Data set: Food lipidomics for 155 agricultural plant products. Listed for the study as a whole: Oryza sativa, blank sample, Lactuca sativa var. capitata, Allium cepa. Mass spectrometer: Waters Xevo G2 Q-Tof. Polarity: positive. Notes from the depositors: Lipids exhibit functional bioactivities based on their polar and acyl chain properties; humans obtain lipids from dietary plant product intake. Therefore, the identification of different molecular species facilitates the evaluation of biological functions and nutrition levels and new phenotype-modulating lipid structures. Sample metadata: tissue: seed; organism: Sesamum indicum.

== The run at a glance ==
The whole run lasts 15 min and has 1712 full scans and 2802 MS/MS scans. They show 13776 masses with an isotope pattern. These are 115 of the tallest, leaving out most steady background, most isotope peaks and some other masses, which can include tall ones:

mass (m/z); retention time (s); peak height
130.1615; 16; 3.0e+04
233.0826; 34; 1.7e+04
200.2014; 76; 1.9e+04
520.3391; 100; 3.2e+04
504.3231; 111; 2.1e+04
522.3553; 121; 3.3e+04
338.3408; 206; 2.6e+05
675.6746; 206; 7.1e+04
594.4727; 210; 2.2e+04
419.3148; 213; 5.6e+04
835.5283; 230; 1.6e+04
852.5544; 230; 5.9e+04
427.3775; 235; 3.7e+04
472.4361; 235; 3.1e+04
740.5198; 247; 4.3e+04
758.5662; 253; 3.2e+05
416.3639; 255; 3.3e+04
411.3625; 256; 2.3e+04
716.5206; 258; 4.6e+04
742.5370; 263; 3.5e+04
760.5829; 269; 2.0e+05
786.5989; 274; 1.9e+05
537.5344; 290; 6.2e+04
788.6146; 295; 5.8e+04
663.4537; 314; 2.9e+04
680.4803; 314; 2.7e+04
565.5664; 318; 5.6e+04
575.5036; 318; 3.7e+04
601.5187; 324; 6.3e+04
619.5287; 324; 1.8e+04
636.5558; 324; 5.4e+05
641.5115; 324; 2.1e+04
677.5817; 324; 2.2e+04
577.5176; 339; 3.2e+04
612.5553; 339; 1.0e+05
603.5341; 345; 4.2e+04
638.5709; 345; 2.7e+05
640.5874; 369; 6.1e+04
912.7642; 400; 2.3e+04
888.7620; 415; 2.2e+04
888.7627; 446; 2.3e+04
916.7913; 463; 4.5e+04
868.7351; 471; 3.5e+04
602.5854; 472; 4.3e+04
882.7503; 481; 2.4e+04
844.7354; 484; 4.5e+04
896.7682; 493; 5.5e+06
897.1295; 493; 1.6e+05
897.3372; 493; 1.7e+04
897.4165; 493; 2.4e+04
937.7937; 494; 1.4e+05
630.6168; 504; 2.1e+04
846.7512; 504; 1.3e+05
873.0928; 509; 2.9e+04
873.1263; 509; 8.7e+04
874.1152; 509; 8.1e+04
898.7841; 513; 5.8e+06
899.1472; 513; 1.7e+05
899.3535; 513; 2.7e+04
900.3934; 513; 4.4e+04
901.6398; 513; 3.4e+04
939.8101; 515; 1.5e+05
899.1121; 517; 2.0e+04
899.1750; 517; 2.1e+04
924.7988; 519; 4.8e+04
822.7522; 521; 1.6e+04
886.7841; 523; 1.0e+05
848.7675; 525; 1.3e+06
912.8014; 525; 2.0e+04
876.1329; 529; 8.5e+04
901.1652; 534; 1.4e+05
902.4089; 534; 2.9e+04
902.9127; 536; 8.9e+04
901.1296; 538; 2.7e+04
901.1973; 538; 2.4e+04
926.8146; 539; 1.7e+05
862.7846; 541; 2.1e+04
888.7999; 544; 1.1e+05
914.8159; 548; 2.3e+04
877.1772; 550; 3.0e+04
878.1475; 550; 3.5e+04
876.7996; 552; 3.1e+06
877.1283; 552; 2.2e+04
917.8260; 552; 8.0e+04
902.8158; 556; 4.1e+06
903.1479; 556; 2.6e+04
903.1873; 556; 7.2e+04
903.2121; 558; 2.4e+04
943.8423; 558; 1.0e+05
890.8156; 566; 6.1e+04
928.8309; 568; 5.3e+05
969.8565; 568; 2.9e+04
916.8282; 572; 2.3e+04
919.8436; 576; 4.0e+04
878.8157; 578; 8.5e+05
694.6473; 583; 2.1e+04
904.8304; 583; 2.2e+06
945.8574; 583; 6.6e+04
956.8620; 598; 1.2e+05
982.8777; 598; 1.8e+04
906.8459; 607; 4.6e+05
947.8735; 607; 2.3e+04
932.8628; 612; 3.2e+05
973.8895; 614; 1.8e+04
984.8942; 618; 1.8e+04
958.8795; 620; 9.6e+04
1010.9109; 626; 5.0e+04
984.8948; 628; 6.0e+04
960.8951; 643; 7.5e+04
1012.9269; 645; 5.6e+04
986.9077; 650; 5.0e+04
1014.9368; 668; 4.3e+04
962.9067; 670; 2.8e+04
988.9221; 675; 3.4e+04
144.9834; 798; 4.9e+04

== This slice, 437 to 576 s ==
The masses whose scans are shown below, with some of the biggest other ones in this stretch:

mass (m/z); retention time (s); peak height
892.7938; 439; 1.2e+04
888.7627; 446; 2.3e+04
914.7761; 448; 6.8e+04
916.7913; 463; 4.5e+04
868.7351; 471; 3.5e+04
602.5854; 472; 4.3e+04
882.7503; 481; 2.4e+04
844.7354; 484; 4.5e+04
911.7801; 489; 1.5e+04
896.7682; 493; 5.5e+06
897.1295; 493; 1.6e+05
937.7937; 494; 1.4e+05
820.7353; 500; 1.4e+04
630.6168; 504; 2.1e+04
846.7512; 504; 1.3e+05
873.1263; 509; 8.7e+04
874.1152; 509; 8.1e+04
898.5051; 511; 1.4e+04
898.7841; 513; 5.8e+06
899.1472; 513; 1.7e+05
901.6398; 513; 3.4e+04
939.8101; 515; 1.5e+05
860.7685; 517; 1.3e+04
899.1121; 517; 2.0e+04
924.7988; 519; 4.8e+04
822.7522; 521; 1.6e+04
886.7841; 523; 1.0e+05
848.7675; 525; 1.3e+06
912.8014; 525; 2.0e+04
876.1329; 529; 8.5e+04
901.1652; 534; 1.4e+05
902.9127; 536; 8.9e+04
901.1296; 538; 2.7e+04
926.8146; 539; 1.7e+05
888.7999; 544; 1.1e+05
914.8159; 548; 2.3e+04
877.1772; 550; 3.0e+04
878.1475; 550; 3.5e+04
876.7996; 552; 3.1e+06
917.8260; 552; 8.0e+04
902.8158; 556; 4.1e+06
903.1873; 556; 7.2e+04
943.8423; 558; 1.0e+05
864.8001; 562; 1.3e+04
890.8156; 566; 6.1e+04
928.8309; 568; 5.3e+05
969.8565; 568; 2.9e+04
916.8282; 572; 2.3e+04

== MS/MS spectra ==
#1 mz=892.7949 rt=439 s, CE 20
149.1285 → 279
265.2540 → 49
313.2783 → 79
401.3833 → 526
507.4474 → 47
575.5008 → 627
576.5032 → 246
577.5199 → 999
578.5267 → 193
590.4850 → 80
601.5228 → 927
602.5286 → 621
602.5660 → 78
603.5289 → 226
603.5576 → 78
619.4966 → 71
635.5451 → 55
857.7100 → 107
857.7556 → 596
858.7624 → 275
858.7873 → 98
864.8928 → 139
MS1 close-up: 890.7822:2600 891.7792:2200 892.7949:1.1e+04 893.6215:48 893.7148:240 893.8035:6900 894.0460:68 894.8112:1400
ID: Ion formula C55H106NO7+; adduct and structure open.
Annotated peaks:
- m/z 265.2540 C18H33O+
- m/z 575.5008 C37H67O4+
- m/z 577.5199 C37H69O4+
- m/z 603.5576 C36H75O6+
- m/z 857.7556 C55H101O6+ (H2O + NH3 lost)

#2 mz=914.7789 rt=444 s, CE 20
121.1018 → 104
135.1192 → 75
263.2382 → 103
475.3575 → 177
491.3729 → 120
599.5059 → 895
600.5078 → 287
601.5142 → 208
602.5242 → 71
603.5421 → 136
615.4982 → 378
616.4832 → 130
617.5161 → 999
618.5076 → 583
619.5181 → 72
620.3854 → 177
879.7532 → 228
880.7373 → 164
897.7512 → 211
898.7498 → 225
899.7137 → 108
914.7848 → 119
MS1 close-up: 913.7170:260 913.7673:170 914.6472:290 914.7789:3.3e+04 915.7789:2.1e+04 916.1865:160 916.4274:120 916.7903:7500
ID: Ion formula C57H104NO7+; adduct and structure open. Likely class: Glycerolipids.
Annotated peaks:
- m/z 121.1018 C9H13+
- m/z 263.2382 C18H31O+
- m/z 475.3575 C33H47O2+
- m/z 491.3729 C30H51O5+
- m/z 599.5059 C39H67O4+
- m/z 601.5142 C39H69O4+
- m/z 615.4982 C39H67O5+
- m/z 617.5161 C39H69O5+
- m/z 618.5076 C38H68NO5+
- m/z 880.7373 C56H98NO6+
- m/z 897.7512 C57H101O7+ (NH3 lost)
- m/z 898.7498 C56H100NO7+ (CH4 lost)
- m/z 914.7848 C57H104NO7+ (precursor)

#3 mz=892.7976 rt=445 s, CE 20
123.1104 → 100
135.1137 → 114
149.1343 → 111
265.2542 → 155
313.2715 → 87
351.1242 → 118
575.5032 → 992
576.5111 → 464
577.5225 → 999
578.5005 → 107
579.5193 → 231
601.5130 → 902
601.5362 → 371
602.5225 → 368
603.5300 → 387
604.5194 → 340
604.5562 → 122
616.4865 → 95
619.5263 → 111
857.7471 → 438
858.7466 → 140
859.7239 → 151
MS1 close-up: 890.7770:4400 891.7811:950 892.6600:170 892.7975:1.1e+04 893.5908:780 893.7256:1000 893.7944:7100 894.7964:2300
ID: Ion formula C55H106NO7+; adduct and structure open.
Annotated peaks:
- m/z 265.2542 C18H33O+
- m/z 313.2715 C19H37O3+
- m/z 575.5032 C37H67O4+
- m/z 577.5225 C37H69O4+
- m/z 578.5005 C32H68NO7+
- m/z 601.5362 C36H73O6+
- m/z 603.5300 C39H71O4+
- m/z 604.5194 C34H70NO7+
- m/z 604.5562 C35H74NO6+
- m/z 619.5263 C39H71O5+

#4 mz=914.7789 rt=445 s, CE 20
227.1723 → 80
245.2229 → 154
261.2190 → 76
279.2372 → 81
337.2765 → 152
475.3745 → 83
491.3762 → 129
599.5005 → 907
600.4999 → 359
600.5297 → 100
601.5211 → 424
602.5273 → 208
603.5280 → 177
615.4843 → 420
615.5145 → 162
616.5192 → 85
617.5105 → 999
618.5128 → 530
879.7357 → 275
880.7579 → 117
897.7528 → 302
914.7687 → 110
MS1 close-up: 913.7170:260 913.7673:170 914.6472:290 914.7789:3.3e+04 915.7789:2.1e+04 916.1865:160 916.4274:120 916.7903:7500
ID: Ion formula C57H104NO7+; adduct and structure open. Likely class: Glycerolipids.
Annotated peaks:
- m/z 475.3745 C30H51O4+
- m/z 599.5005 C39H67O4+
- m/z 600.4999 C38H66NO4+
- m/z 601.5211 C39H69O4+
- m/z 615.5145 C36H71O7+
- m/z 616.5192 C35H70NO7+
- m/z 617.5105 C39H69O5+
- m/z 618.5128 C38H68NO5+
- m/z 897.7528 C57H101O7+ (NH3 lost)

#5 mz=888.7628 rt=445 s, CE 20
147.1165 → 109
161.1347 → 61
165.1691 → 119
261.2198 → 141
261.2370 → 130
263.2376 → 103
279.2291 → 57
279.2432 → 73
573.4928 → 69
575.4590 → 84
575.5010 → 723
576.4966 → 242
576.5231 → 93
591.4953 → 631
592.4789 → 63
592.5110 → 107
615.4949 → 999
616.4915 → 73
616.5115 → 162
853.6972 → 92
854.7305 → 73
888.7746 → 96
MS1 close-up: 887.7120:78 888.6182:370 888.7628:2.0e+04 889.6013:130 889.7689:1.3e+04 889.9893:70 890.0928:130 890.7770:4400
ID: Ion formula C55H102NO7+; adduct and structure open.
Annotated peaks:
- m/z 147.1165 C11H15+
- m/z 261.2198 C18H29O+
- m/z 263.2376 C18H31O+
- m/z 575.5010 C37H67O4+
- m/z 576.4966 C36H66NO4+
- m/z 576.5231 C33H70NO6+
- m/z 591.4953 C37H67O5+
- m/z 592.5110 C33H70NO7+
- m/z 615.4949 C39H67O5+
- m/z 616.4915 C38H66NO5+
- m/z 616.5115 C35H70NO7+
- m/z 854.7305 C54H96NO6+
- m/z 888.7746 C55H102NO7+ (precursor)

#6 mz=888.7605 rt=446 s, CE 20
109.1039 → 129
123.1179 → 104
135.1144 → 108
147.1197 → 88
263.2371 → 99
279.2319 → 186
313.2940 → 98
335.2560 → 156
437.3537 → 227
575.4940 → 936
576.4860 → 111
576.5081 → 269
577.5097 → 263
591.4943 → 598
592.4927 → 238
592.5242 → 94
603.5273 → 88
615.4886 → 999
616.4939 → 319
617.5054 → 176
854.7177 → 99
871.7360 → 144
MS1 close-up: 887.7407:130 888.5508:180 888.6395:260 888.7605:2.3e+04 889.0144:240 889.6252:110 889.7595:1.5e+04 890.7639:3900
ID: Ion formula C55H102NO7+; adduct and structure open. Likely class: Glycerolipids.
Annotated peaks:
- m/z 123.1179 C9H15+
- m/z 263.2371 C18H31O+
- m/z 279.2319 C18H31O2+
- m/z 335.2560 C21H35O3+
- m/z 576.4860 C32H66NO7+
- m/z 591.4943 C37H67O5+
- m/z 592.4927 C36H66NO5+
- m/z 854.7177 C54H96NO6+
- m/z 871.7360 C55H99O7+ (NH3 lost)

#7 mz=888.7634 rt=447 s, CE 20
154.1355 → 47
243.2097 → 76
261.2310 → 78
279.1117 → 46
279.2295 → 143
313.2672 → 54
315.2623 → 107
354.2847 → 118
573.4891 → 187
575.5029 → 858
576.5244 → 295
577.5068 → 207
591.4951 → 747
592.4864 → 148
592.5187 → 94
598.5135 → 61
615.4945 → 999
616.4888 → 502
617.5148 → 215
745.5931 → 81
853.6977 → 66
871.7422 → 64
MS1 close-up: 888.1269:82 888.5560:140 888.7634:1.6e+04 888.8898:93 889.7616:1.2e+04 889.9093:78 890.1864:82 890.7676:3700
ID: Ion formula C55H102NO7+; adduct and structure open.
Annotated peaks:
- m/z 243.2097 C18H27+
- m/z 573.4891 C37H65O4+
- m/z 575.5029 C37H67O4+
- m/z 576.5244 C33H70NO6+
- m/z 591.4951 C37H67O5+
- m/z 592.5187 C33H70NO7+
- m/z 615.4945 C39H67O5+
- m/z 616.4888 C38H66NO5+
- m/z 617.5148 C39H69O5+
- m/z 745.5931 C46H81O7+
- m/z 871.7422 C55H99O7+ (NH3 lost)

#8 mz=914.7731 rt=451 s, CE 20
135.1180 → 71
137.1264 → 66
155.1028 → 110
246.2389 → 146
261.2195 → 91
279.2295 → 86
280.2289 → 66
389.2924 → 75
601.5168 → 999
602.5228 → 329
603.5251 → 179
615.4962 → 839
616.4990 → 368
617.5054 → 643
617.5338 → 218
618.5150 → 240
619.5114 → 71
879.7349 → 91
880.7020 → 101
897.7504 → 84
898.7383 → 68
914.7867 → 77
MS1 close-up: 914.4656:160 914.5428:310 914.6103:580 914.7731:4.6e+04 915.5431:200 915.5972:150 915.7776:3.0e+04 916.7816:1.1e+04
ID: Ion formula C57H104NO7+; adduct and structure open.
Annotated peaks:
- m/z 135.1180 C10H15+
- m/z 261.2195 C18H29O+
- m/z 280.2289 C17H30NO2+
- m/z 601.5168 C39H69O4+
- m/z 615.4962 C39H67O5+
- m/z 617.5338 C36H73O7+
- m/z 897.7504 C57H101O7+ (NH3 lost)
- m/z 914.7867 C57H104NO7+ (precursor)

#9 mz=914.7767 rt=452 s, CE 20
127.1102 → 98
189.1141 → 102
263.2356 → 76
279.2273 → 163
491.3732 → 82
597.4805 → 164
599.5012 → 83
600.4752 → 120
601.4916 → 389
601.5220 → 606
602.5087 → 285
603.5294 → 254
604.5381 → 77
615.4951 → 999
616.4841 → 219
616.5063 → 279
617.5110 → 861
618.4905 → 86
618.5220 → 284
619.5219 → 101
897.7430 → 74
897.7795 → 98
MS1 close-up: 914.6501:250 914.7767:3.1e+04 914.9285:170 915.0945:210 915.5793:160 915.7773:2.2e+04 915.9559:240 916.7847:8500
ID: Ion formula C57H104NO7+; adduct and structure open.
Annotated peaks:
- m/z 263.2356 C18H31O+
- m/z 491.3732 C30H51O5+
- m/z 599.5012 C39H67O4+
- m/z 601.5220 C39H69O4+
- m/z 615.4951 C39H67O5+
- m/z 617.5110 C39H69O5+

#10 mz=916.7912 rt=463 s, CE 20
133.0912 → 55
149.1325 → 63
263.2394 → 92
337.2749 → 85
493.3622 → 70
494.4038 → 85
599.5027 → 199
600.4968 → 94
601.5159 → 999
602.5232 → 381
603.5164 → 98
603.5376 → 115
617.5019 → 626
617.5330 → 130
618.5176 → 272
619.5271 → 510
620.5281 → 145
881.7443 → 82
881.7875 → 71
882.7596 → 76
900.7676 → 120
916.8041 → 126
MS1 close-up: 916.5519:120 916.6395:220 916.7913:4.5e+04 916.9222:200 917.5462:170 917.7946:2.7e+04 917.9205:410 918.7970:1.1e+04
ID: Ion formula C57H106NO7+; adduct and structure open. Likely class: Glycerolipids.
Annotated peaks:
- m/z 149.1325 C11H17+
- m/z 337.2749 C21H37O3+
- m/z 494.4038 C26H56NO7+
- m/z 599.5027 C39H67O4+
- m/z 600.4968 C38H66NO4+
- m/z 601.5159 C39H69O4+
- m/z 603.5164 C35H71O7+
- m/z 603.5376 C39H71O4+
- m/z 617.5330 C36H73O7+
- m/z 619.5271 C39H71O5+
- m/z 882.7596 C56H100NO6+
- m/z 900.7676 C56H102NO7+ (CH4 lost)
- m/z 916.8041 C57H106NO7+ (precursor)

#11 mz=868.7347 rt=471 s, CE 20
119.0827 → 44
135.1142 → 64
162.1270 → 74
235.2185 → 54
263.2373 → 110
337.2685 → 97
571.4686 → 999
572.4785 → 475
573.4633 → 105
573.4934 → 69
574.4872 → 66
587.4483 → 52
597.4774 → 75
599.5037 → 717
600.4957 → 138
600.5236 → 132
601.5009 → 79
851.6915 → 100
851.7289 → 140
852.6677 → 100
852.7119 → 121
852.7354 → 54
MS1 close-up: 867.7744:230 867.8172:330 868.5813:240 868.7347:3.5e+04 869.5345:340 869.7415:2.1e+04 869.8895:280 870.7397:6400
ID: Lipid: TG 52:6 (C55H94O6, [M+NH4]+). Sum composition; the individual chains are not resolved.
Annotated peaks:
- m/z 162.1270 C11H16N+
- m/z 263.2373 C18H31O+
- m/z 571.4686 C37H63O4+
- m/z 574.4872 C36H64NO4+
- m/z 599.5037 C39H67O4+
- m/z 600.4957 C38H66NO4+
- m/z 600.5236 C35H70NO6+
- m/z 852.7119 C54H94NO6+ (CH4 lost)

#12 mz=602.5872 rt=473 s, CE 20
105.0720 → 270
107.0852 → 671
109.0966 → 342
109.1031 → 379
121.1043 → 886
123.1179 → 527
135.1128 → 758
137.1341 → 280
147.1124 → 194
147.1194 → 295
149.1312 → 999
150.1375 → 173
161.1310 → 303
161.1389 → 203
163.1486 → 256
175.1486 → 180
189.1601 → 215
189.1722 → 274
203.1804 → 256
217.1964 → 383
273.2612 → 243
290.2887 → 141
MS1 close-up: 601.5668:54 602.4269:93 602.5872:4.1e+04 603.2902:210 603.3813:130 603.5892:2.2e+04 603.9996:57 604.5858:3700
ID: Ion formula probably C40H76NO2+. Much of the strong signal is not assigned to this ion.

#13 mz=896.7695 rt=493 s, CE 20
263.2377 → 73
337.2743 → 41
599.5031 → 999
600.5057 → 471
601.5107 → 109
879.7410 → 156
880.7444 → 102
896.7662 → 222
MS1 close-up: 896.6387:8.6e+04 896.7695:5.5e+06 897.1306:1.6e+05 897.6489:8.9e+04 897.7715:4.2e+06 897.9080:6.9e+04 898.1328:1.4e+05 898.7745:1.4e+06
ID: Level 3: TG 54:6 | C57H98O6 | [M+NH4]+.
Annotated peaks:
- m/z 263.2377 C18H31O+
- m/z 337.2743 C21H37O3+
- m/z 599.5031 C39H67O4+
- m/z 879.7410 C57H99O6+ (NH3 lost)
- m/z 880.7444 C56H98NO6+ (CH4 lost)
- m/z 896.7662 C57H102NO6+ (precursor)

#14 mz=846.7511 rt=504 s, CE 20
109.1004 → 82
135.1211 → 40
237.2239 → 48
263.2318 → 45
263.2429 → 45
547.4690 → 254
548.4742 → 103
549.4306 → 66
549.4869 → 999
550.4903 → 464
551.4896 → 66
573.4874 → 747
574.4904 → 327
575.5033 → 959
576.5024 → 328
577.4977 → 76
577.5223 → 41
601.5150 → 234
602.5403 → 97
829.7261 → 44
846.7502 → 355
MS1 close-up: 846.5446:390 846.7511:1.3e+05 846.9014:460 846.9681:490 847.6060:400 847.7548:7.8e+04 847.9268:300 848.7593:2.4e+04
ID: Ion formula C53H100NO6+; adduct and structure open.
Annotated peaks:
- m/z 109.1004 C8H13+
- m/z 547.4690 C35H63O4+
- m/z 549.4869 C35H65O4+
- m/z 573.4874 C37H65O4+
- m/z 575.5033 C37H67O4+
- m/z 576.5024 C36H66NO4+
- m/z 577.5223 C37H69O4+
- m/z 601.5150 C39H69O4+
- m/z 602.5403 C35H72NO6+
- m/z 829.7261 C53H97O6+ (NH3 lost)
- m/z 846.7502 C53H100NO6+ (precursor)

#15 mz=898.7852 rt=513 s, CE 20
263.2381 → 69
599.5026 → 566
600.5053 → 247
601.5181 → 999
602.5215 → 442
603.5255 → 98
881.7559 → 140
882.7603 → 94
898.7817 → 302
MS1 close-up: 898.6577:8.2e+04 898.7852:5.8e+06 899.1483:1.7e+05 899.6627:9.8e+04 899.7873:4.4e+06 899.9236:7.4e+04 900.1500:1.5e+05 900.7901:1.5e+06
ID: Level 3: TG 54:5 | C57H100O6 | [M+NH4]+. Sum composition; the individual chains are not resolved.
Annotated peaks:
- m/z 263.2381 C18H31O+
- m/z 599.5026 C39H67O4+
- m/z 601.5181 C39H69O4+
- m/z 881.7559 C57H101O6+ (NH3 lost)
- m/z 882.7603 C56H100NO6+ (CH4 lost)
- m/z 898.7817 C57H104NO6+ (precursor)

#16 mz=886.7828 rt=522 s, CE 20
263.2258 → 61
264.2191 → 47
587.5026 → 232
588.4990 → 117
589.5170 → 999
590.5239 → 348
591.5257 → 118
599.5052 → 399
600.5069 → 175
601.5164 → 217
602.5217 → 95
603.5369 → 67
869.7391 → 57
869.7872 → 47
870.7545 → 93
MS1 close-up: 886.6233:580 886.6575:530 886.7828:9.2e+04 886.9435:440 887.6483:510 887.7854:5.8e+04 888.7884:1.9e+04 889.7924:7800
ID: triacylglycerol; TG 53:4; C56H100O6; [M+NH4]+. Sum composition; the individual chains are not resolved.
Annotated peaks:
- m/z 264.2191 C13H30NO4+
- m/z 587.5026 C38H67O4+
- m/z 588.4990 C37H66NO4+
- m/z 589.5170 C38H69O4+
- m/z 599.5052 C39H67O4+
- m/z 601.5164 C39H69O4+
- m/z 603.5369 C39H71O4+
- m/z 870.7545 C55H100NO6+ (CH4 lost)

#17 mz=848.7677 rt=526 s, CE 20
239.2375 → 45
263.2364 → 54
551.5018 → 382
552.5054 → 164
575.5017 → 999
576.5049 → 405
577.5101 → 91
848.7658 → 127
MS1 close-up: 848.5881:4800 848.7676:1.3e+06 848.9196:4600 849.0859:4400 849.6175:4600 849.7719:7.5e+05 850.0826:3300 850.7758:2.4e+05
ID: triacylglycerol; TG 50:2; C53H98O6; [M+NH4]+. Only the total of carbons and double bonds is known.
Annotated peaks:
- m/z 239.2375 C16H31O+
- m/z 263.2364 C18H31O+
- m/z 551.5018 C35H67O4+
- m/z 575.5017 C37H67O4+
- m/z 848.7658 C53H102NO6+ (precursor)

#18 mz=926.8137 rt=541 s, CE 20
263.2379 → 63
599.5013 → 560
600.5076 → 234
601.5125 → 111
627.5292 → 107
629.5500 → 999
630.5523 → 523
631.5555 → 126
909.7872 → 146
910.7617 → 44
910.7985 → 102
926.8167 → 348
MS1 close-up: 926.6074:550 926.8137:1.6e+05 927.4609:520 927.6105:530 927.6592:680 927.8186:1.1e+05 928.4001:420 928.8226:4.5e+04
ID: Level 3: TG 56:5 | C59H104O6 | [M+NH4]+.
Annotated peaks:
- m/z 263.2379 C18H31O+
- m/z 599.5013 C39H67O4+
- m/z 629.5500 C41H73O4+
- m/z 909.7872 C59H105O6+ (NH3 lost)
- m/z 926.8167 C59H108NO6+ (precursor)

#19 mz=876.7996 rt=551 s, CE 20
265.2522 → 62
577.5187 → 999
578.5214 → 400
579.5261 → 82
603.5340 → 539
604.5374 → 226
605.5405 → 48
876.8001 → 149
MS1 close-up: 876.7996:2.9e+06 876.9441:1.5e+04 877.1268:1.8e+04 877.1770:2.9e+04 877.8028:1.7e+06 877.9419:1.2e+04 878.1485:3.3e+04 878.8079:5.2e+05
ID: Lipid: TG 52:2 (C55H102O6, [M+NH4]+).
Annotated peaks:
- m/z 265.2522 C18H33O+
- m/z 577.5187 C37H69O4+
- m/z 603.5340 C39H71O4+
- m/z 876.8001 C55H106NO6+ (precursor)

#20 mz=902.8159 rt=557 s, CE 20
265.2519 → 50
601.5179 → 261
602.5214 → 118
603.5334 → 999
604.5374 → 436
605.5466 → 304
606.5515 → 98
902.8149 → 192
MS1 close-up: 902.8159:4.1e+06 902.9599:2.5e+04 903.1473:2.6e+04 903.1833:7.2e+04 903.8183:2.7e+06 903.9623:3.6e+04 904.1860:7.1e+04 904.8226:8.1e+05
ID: triacylglycerol; TG 54:3; C57H104O6; [M+NH4]+.
Annotated peaks:
- m/z 265.2519 C18H33O+
- m/z 601.5179 C39H69O4+
- m/z 603.5334 C39H71O4+
- m/z 605.5466 C39H73O4+
- m/z 902.8149 C57H108NO6+ (precursor)

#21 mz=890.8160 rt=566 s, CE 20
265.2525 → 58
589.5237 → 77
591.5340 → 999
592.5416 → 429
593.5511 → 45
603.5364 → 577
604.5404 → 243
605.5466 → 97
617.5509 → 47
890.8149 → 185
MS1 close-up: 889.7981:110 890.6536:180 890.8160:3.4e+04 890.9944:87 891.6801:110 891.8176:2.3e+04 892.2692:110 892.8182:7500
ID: Lipid: TG 53:2 (C56H104O6, [M+NH4]+).
Annotated peaks:
- m/z 265.2525 C18H33O+
- m/z 589.5237 C38H69O4+
- m/z 591.5340 C38H71O4+
- m/z 593.5511 C38H73O4+
- m/z 603.5364 C39H71O4+
- m/z 617.5509 C40H73O4+
- m/z 890.8149 C56H108NO6+ (precursor)

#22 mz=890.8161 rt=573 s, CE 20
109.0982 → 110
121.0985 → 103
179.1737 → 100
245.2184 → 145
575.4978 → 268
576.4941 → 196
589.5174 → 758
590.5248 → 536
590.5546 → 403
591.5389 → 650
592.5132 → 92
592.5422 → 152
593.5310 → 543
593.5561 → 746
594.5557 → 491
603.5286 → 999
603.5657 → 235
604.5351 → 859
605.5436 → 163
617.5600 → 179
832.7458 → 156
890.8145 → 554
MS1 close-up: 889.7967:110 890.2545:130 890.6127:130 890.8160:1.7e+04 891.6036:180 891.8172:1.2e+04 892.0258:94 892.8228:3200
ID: Ion formula C56H108NO6+; adduct and structure open. This scan alone may not settle the call.
Annotated peaks:
- m/z 576.4941 C36H66NO4+
- m/z 589.5174 C38H69O4+
- m/z 590.5546 C38H72NO3+
- m/z 591.5389 C38H71O4+
- m/z 604.5351 C38H70NO4+
- m/z 832.7458 C52H98NO6+ (C4H10 lost)
- m/z 890.8145 C56H108NO6+ (precursor)

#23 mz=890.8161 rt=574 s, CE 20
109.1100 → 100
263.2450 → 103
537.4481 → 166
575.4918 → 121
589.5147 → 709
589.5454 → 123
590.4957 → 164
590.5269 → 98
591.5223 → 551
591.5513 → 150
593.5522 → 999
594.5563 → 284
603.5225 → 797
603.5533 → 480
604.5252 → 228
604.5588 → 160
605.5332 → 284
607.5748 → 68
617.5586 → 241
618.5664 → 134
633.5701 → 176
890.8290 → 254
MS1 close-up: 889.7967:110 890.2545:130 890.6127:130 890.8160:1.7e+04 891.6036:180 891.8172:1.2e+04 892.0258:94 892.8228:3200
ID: Ion formula probably C56H108NO6+.
Annotated peaks:
- m/z 537.4481 C33H61O5+
- m/z 589.5147 C38H69O4+
- m/z 593.5522 C38H73O4+
- m/z 603.5533 C36H75O6+
- m/z 618.5664 C36H76NO6+

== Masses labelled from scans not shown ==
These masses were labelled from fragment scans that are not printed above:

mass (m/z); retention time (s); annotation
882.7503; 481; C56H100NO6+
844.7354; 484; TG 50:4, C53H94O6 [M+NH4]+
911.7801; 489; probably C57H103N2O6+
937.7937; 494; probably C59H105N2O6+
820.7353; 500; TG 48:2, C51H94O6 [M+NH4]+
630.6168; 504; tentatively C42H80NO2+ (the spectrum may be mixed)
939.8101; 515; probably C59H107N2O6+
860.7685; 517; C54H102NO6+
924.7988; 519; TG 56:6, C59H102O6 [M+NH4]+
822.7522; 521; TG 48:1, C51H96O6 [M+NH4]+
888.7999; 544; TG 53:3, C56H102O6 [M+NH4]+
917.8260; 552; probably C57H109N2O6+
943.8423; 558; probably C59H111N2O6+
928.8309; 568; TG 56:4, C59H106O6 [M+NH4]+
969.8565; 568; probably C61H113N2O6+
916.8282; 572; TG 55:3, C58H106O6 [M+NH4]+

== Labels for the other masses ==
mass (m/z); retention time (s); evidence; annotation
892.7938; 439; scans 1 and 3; C55H106NO7+
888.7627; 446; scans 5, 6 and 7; C55H102NO7+
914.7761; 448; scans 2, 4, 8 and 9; C57H104NO7+
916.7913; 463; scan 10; C57H106NO7+
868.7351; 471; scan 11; TG 52:6, C55H94O6 [M+NH4]+
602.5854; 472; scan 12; tentatively C40H76NO2+ (the spectrum may be mixed)
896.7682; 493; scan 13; TG 54:6, C57H98O6 [M+NH4]+
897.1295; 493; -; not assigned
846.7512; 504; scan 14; C53H100NO6+
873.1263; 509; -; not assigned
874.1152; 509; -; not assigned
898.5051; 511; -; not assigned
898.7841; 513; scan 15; TG 54:5, C57H100O6 [M+NH4]+
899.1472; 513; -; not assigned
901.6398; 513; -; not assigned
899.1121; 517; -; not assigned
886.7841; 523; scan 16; TG 53:4, C56H100O6 [M+NH4]+
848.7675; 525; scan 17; TG 50:2, C53H98O6 [M+NH4]+
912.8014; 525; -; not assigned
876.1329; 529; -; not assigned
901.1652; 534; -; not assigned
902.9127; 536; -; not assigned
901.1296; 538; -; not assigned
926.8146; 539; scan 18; TG 56:5, C59H104O6 [M+NH4]+
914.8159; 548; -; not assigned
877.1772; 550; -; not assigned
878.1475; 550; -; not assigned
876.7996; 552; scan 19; TG 52:2, C55H102O6 [M+NH4]+
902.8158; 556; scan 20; TG 54:3, C57H104O6 [M+NH4]+
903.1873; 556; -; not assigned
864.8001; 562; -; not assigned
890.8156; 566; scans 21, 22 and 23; TG 53:2, C56H104O6 [M+NH4]+